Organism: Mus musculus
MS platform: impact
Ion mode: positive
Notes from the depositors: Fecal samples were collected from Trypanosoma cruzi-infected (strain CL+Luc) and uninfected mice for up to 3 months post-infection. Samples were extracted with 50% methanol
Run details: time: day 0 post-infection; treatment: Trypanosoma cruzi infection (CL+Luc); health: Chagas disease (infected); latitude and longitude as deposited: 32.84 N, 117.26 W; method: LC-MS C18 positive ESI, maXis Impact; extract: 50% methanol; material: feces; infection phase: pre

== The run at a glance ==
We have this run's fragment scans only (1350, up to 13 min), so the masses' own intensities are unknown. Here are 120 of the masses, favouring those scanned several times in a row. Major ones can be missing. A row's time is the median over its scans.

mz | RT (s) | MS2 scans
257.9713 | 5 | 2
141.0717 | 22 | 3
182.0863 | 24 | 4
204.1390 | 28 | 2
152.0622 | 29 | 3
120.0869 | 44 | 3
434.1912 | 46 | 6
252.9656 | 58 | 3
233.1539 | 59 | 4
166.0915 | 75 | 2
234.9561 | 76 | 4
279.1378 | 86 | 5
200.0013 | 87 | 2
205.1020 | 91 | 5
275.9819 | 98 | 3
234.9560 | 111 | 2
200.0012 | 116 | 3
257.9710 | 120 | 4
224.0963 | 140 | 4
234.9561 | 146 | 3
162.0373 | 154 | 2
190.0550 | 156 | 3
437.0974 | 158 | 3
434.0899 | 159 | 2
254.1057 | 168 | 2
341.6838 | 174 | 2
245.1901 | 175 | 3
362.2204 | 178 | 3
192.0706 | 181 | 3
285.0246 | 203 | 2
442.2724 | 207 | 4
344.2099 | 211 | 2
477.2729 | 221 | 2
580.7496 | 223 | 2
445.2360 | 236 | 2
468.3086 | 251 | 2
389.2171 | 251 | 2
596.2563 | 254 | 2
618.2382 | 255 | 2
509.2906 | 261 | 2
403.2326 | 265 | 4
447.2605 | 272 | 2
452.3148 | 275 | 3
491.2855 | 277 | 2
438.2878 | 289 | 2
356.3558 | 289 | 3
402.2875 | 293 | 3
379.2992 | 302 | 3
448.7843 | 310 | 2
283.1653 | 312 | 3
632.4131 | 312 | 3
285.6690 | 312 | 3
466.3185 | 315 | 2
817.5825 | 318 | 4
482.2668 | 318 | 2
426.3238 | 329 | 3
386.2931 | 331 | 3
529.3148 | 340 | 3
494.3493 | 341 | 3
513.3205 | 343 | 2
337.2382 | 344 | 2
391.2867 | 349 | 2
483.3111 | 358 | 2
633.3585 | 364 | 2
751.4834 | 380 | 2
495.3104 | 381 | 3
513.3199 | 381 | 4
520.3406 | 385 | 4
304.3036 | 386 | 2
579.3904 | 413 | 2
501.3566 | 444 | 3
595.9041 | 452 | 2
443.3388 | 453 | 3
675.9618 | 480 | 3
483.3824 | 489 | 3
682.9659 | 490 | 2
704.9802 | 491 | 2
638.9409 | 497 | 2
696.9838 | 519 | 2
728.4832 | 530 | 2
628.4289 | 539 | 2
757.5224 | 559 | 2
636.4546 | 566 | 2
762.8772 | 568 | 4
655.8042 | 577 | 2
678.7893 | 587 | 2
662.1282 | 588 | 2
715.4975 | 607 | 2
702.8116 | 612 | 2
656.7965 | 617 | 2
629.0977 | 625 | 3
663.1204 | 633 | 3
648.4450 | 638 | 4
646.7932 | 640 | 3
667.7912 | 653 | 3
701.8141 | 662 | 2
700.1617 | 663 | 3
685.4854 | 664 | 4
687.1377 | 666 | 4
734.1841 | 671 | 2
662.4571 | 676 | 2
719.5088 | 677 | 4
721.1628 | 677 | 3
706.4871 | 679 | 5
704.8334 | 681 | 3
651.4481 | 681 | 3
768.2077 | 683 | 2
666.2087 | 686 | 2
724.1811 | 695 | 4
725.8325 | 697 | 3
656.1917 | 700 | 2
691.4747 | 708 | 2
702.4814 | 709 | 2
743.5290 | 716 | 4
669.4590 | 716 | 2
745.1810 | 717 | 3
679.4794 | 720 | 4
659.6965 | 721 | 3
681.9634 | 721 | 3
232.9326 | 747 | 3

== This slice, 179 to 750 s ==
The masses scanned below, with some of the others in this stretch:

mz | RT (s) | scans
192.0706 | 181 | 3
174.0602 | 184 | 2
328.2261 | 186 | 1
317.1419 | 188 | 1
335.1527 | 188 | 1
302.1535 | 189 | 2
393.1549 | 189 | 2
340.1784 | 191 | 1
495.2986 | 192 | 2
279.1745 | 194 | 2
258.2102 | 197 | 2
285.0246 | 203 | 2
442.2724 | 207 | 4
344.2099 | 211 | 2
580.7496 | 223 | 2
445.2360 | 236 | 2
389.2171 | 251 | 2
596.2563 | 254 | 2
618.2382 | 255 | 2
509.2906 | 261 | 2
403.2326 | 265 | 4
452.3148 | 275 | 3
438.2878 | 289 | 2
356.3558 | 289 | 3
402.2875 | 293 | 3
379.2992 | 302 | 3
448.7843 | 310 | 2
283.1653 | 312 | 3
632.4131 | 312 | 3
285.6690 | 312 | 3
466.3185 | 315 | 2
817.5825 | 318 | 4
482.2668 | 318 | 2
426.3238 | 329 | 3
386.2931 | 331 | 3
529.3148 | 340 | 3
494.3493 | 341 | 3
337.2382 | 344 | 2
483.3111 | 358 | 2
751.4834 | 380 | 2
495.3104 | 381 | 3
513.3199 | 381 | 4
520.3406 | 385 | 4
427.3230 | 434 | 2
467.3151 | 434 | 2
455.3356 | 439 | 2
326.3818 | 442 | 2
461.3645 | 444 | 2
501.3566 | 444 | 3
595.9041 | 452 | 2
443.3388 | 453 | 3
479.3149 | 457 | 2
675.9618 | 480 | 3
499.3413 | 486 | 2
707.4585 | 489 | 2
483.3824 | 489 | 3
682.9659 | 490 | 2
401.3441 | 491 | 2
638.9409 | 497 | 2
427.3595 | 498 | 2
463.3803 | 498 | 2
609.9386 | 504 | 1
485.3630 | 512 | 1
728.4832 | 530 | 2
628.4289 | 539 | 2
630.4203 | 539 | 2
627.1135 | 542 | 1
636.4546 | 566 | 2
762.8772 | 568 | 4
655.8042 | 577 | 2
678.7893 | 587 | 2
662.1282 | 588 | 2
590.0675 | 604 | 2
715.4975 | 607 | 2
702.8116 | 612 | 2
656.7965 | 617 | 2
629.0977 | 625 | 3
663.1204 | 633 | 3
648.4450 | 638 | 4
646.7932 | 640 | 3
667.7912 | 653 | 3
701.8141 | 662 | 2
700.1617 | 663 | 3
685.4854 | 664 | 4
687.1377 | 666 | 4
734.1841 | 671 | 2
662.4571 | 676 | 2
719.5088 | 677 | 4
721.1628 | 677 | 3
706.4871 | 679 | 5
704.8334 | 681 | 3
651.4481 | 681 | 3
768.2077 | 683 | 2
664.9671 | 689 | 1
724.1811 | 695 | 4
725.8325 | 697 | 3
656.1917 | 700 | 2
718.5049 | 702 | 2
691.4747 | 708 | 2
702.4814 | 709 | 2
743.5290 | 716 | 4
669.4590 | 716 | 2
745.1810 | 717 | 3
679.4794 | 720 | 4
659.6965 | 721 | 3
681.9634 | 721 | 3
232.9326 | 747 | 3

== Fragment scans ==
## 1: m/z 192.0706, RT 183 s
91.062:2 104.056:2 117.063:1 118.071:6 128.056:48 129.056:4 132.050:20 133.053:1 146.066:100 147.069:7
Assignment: Losses from the precursor: CH2O2 to 146.066, C2H4O2 to 132.050, CH2O2 + H2O to 128.056. No confident formula. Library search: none.

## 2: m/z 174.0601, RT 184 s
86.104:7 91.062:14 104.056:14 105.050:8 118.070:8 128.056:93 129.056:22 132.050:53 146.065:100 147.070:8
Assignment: Best ion formula, uncertain: C7H12NO2S+. This ion alone may not settle the call.

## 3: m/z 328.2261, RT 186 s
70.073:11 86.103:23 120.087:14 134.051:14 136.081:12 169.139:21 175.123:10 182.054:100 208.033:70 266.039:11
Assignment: Best ion formula, uncertain: C16H30N3O4+. Much of the strong signal is not assigned to this ion.

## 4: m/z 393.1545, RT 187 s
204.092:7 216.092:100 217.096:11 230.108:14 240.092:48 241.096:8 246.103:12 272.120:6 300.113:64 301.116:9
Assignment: Tentatively COC(=O)NC(C(=O)OC)C(O)Cc1c(C)nc2n(C)c3nc[nH]c3c(=O)n12 (C16H20N6O6, [M+H]+). Class: Carboxylic acids and derivatives.
Chance of each structure for C16H20N6O6 [M+H]+: COC(=O)NC(C(=O)OC)C(O)Cc1c(C)nc2n(C)c3nc[nH]c3c(=O)n12 66%; COC(=O)NC(CC(O)c1c(C)nc2n(C)c3nc[nH]c3c(=O)n12)C(=O)OC (in silico) 3%; not listed 31%
Peak assignments: 300.113 C14H14N5O3+ loss of C2H7NO3

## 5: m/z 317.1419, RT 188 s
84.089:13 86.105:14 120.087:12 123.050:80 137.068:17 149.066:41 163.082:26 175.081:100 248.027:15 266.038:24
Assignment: Best ion formula, uncertain: C18H21O5+. A better scan would help confirm this. Much of the strong signal is not assigned to this ion.

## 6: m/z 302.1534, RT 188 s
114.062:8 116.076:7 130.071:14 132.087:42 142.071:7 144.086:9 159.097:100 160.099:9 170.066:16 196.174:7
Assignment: Best ion formula, uncertain: C16H20N3O3+. A better scan would help confirm this. Much of the strong signal is not assigned to this ion.

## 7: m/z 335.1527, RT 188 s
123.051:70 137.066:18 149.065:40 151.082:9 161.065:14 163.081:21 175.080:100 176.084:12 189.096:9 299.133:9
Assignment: C18H23O6+; most likely C18H22O6 as [M+H]+. No structure assigned. Much of the strong signal is not assigned to this ion.

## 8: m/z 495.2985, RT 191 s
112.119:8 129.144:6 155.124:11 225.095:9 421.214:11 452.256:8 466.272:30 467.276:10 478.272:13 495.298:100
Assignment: C28H39N4O4+; most likely C28H38N4O4 as [M+H]+. No structure assigned. Class: Macrolactams.
Chance of each structure for C28H38N4O4 [M+H]+: O=C1CC2NCCCNCCCCN(CCCN1)C(=O)CCc1ccc(O)c(c1)Oc1ccc2cc1 (in silico) 17%; not listed 83%
Peak assignments: 495.298 C28H39N4O4+ precursor; 478.272 C28H36N3O4+ loss of NH3; 466.272 C27H36N3O4+ loss of CH3N; 452.256 C26H34N3O4+ loss of C2H5N; 421.214 C25H29N2O4+ loss of C3H10N2

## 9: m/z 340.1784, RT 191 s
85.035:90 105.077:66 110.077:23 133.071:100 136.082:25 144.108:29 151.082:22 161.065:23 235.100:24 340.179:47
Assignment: Best ion formula, uncertain: C17H26NO6+. A better scan would help confirm this.

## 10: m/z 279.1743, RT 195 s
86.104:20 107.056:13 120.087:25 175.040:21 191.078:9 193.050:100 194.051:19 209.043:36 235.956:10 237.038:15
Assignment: Best ion formula, uncertain: C15H23N2O3+. A better scan would help confirm this. Much of the strong signal is not assigned to this ion.

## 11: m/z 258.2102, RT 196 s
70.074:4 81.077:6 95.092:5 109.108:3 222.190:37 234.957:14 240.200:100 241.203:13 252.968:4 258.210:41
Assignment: Best ion formula, uncertain: C14H28NO3+. A better scan would help confirm this.

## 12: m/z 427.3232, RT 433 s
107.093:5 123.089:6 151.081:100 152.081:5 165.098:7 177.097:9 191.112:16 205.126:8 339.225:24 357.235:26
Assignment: C28H43O3+; most likely C28H42O3 as [M+H]+. No structure assigned. Much of the strong signal is not assigned to this ion.

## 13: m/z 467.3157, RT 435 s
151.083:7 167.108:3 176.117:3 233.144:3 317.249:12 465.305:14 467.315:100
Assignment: Best ion formula, uncertain: C28H44NaO4+. A better scan would help confirm this.

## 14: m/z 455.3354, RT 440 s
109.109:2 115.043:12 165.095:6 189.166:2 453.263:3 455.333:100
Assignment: Best ion formula, uncertain: C24H48NaO6+. A better scan would help confirm this.

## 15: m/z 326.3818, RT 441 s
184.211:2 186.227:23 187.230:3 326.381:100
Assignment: The ion is C22H48N+. A better scan would help confirm this.

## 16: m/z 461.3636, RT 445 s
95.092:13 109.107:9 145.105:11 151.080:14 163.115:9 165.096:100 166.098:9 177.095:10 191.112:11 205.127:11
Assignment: The ion is C29H49O4+. A better scan would help confirm this. Much of the strong signal is not assigned to this ion.

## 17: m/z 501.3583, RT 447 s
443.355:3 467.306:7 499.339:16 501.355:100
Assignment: Best ion formula, uncertain: C29H50NaO5+.

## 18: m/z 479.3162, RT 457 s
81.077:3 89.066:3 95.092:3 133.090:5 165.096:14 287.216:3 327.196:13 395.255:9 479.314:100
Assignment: Best ion formula, uncertain: C29H44NaO4+. A better scan would help confirm this.

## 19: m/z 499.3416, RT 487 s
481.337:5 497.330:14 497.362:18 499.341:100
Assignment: C29H48NaO5+; most likely C29H48O5 as [M+Na]+. No structure assigned.

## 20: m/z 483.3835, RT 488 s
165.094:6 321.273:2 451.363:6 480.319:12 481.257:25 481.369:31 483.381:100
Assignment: Best ion formula, uncertain: C30H52NaO3+. A better scan would help confirm this.

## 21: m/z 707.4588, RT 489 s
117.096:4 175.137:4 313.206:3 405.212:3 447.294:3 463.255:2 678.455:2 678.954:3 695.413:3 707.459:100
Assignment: Best ion formula, uncertain: C34H68NaO13+. A better scan would help confirm this.

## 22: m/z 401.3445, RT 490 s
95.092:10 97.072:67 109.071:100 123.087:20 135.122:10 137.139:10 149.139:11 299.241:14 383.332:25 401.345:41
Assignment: C27H45O2+; most likely C27H44O2 as [M+H]+. No structure assigned. Much of the strong signal is not assigned to this ion.

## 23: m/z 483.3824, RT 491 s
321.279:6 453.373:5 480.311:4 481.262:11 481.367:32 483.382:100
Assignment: Best ion formula, uncertain: C30H52NaO3+. A better scan would help confirm this.

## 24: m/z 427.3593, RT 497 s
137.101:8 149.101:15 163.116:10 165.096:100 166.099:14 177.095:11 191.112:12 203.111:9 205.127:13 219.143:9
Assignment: Best ion formula, uncertain: C29H47O2+. A better scan would help confirm this. Much of the strong signal is not assigned to this ion.

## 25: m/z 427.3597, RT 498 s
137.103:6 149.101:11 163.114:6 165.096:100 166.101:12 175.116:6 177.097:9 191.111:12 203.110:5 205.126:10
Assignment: The ion is C29H47O2+. A better scan would help confirm this. Much of the strong signal is not assigned to this ion.

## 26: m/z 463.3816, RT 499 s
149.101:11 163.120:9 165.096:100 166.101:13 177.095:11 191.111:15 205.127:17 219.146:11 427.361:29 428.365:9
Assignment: Best ion formula, uncertain: C29H51O4+. This ion alone may not settle the call. Much of the strong signal is not assigned to this ion.

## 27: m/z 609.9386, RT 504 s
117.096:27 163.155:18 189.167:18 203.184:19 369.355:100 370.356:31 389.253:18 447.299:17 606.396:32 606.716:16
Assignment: Small ions: 163.155 C6H19N4O+. No confident formula. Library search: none.

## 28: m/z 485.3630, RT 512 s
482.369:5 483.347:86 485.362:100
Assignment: Best ion formula, uncertain: C29H50NaO4+. This ion alone may not settle the call.

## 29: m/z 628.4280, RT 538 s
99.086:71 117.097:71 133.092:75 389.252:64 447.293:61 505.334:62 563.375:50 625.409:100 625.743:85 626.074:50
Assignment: Likely siloxane background ion. A better scan would help confirm this.

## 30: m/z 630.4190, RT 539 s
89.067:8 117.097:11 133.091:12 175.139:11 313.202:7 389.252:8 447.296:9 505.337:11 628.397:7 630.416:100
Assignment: Likely siloxane background ion. A better scan would help confirm this.

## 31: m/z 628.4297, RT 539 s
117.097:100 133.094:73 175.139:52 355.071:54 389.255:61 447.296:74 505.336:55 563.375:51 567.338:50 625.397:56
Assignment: Likely siloxane background ion. A better scan would help confirm this.

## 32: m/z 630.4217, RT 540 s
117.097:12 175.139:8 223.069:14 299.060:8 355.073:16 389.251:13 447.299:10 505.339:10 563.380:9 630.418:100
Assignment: Likely siloxane background ion. A better scan would help confirm this.

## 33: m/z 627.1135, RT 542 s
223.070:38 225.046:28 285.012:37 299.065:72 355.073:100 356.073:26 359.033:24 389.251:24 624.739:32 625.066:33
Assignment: Likely siloxane background ion.

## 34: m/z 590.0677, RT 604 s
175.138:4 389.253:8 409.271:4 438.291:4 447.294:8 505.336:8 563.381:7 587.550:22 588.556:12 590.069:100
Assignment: Likely inorganic or metal-containing ion. A better scan would help confirm this.

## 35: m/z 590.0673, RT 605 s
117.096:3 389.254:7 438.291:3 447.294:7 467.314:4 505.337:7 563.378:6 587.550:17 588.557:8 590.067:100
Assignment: Likely inorganic or metal-containing ion. A better scan would help confirm this.

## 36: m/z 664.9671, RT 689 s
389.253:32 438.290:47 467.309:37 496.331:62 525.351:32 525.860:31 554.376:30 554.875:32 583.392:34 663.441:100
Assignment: Likely inorganic or metal-containing ion. A better scan would help confirm this.

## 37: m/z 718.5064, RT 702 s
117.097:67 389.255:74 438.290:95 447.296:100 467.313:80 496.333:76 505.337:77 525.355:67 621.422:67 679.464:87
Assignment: Tentative formulas, best first: C38H73NO9P+ 0.17. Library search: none.

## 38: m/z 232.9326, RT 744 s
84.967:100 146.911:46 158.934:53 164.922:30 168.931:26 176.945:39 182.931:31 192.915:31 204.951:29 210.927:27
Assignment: Likely inorganic or metal-containing ion.

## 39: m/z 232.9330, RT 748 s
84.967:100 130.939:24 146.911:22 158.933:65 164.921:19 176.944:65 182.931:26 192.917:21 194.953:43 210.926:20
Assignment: Likely inorganic or metal-containing ion.

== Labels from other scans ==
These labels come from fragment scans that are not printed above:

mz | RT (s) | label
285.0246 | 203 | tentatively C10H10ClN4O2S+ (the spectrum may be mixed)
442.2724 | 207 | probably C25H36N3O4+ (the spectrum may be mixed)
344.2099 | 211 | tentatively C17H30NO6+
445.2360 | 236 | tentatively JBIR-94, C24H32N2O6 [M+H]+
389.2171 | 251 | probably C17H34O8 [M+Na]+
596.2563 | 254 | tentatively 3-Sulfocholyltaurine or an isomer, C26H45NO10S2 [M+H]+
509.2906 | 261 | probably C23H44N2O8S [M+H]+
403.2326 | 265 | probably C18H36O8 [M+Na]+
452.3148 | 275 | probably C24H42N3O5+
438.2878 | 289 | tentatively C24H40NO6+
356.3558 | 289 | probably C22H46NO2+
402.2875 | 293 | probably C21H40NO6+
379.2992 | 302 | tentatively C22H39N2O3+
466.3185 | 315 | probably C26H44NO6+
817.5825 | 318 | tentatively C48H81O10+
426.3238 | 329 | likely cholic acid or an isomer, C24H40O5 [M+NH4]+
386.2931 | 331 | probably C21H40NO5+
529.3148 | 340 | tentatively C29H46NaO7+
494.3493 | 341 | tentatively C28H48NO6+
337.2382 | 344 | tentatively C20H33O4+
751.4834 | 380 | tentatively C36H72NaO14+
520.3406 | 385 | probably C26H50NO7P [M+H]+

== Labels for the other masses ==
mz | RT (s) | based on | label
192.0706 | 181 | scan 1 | unlabelled
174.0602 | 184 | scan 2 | tentatively C7H12NO2S+
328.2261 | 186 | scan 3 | tentatively C16H30N3O4+ (the spectrum may be mixed)
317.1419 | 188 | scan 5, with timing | probably [M+H-H2O]+ of the molecule that gives 335.1527 (C18H22O6)
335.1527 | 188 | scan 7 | probably C18H22O6 [M+H]+ (the spectrum may be mixed)
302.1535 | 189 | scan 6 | tentatively C16H20N3O3+ (the spectrum may be mixed)
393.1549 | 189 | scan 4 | tentatively COC(=O)NC(C(=O)OC)C(O)Cc1c(C)nc2n(C)c3nc[nH]c3c(=O)n12, C16H20N6O6 [M+H]+
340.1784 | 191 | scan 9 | tentatively C17H26NO6+
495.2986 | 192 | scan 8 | probably C28H38N4O4 [M+H]+
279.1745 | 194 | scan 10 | tentatively C15H23N2O3+ (the spectrum may be mixed)
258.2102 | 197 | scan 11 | tentatively C14H28NO3+
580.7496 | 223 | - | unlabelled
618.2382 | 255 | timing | probably [M+Na]+ of the molecule that gives 596.2563 (tentatively 3-Sulfocholyltaurine or an isomer)
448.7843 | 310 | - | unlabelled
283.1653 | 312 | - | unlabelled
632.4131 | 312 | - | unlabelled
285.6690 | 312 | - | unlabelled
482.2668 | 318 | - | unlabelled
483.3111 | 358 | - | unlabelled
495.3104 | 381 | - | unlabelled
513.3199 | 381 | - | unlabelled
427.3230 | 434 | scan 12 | probably C28H42O3 [M+H]+ (the spectrum may be mixed)
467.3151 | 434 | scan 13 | tentatively C28H44NaO4+
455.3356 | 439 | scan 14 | tentatively C24H48NaO6+
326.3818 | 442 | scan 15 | probably C22H48N+
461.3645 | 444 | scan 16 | probably C29H49O4+ (the spectrum may be mixed)
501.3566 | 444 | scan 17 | tentatively C29H50NaO5+
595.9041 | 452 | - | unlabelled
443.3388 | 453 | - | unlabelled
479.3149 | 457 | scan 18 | tentatively C29H44NaO4+
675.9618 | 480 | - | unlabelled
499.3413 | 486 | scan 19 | probably C29H48O5 [M+Na]+
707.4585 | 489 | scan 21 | tentatively C34H68NaO13+
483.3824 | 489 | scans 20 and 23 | tentatively C30H52NaO3+
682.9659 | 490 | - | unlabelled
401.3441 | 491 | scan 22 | probably C27H44O2 [M+H]+ (the spectrum may be mixed)
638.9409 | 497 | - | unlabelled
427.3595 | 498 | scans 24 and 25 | tentatively C29H47O2+ (the spectrum may be mixed)
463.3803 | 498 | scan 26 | tentatively C29H51O4+ (the spectrum may be mixed)
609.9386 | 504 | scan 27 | unlabelled
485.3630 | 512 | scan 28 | tentatively C29H50NaO4+
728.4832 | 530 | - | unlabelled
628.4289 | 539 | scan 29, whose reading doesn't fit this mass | unlabelled
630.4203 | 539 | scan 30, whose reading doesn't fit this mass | unlabelled
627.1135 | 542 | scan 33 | probably a siloxane background ion
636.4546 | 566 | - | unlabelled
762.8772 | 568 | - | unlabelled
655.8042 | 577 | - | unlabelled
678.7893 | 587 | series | likely an ethoxylated polymer, one of a series with steps of C2H4O
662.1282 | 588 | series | likely an ethoxylated polymer, one of a series with steps of C2H4O
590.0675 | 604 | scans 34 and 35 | probably an inorganic or metal-containing ion
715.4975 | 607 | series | likely an ethoxylated polymer, one of a series with steps of C2H4O
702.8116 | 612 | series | likely an ethoxylated polymer, one of a series with steps of C2H4O
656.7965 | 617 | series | likely an ethoxylated polymer, one of a series with steps of C2H4O
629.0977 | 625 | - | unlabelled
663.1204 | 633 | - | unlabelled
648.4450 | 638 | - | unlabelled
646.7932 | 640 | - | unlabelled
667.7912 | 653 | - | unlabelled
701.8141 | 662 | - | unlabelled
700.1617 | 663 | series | likely an ethoxylated polymer, one of a series with steps of C2H4O
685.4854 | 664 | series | likely an ethoxylated polymer, one of a series with steps of C2H4O
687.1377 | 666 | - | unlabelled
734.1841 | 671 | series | likely an ethoxylated polymer, one of a series with steps of C2H4O
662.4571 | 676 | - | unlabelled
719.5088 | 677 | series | likely an ethoxylated polymer, one of a series with steps of C2H4O
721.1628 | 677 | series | likely an ethoxylated polymer, one of a series with steps of C2H4O
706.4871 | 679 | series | likely an ethoxylated polymer, one of a series with steps of C2H4O
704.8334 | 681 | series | likely an ethoxylated polymer, one of a series with steps of C2H4O
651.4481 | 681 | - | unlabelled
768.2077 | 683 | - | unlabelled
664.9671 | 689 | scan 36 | probably an inorganic or metal-containing ion
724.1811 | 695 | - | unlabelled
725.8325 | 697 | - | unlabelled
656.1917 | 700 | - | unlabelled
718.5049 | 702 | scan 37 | unlabelled
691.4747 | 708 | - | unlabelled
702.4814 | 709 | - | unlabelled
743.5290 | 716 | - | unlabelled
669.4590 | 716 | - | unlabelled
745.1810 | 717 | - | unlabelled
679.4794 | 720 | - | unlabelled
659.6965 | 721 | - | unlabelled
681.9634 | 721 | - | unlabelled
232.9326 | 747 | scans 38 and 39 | probably an inorganic or metal-containing ion

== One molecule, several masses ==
- At 188 s, 2 masses probably come from one molecule, C18H22O6: 335.1527 [M+H]+ and 317.1419 [M+H-H2O]+.
- At 254 s, 2 masses probably come from one molecule, tentatively 3-Sulfocholyltaurine or an isomer (C26H45NO10S2): 596.2563 [M+H]+ and 618.2382 [M+Na]+.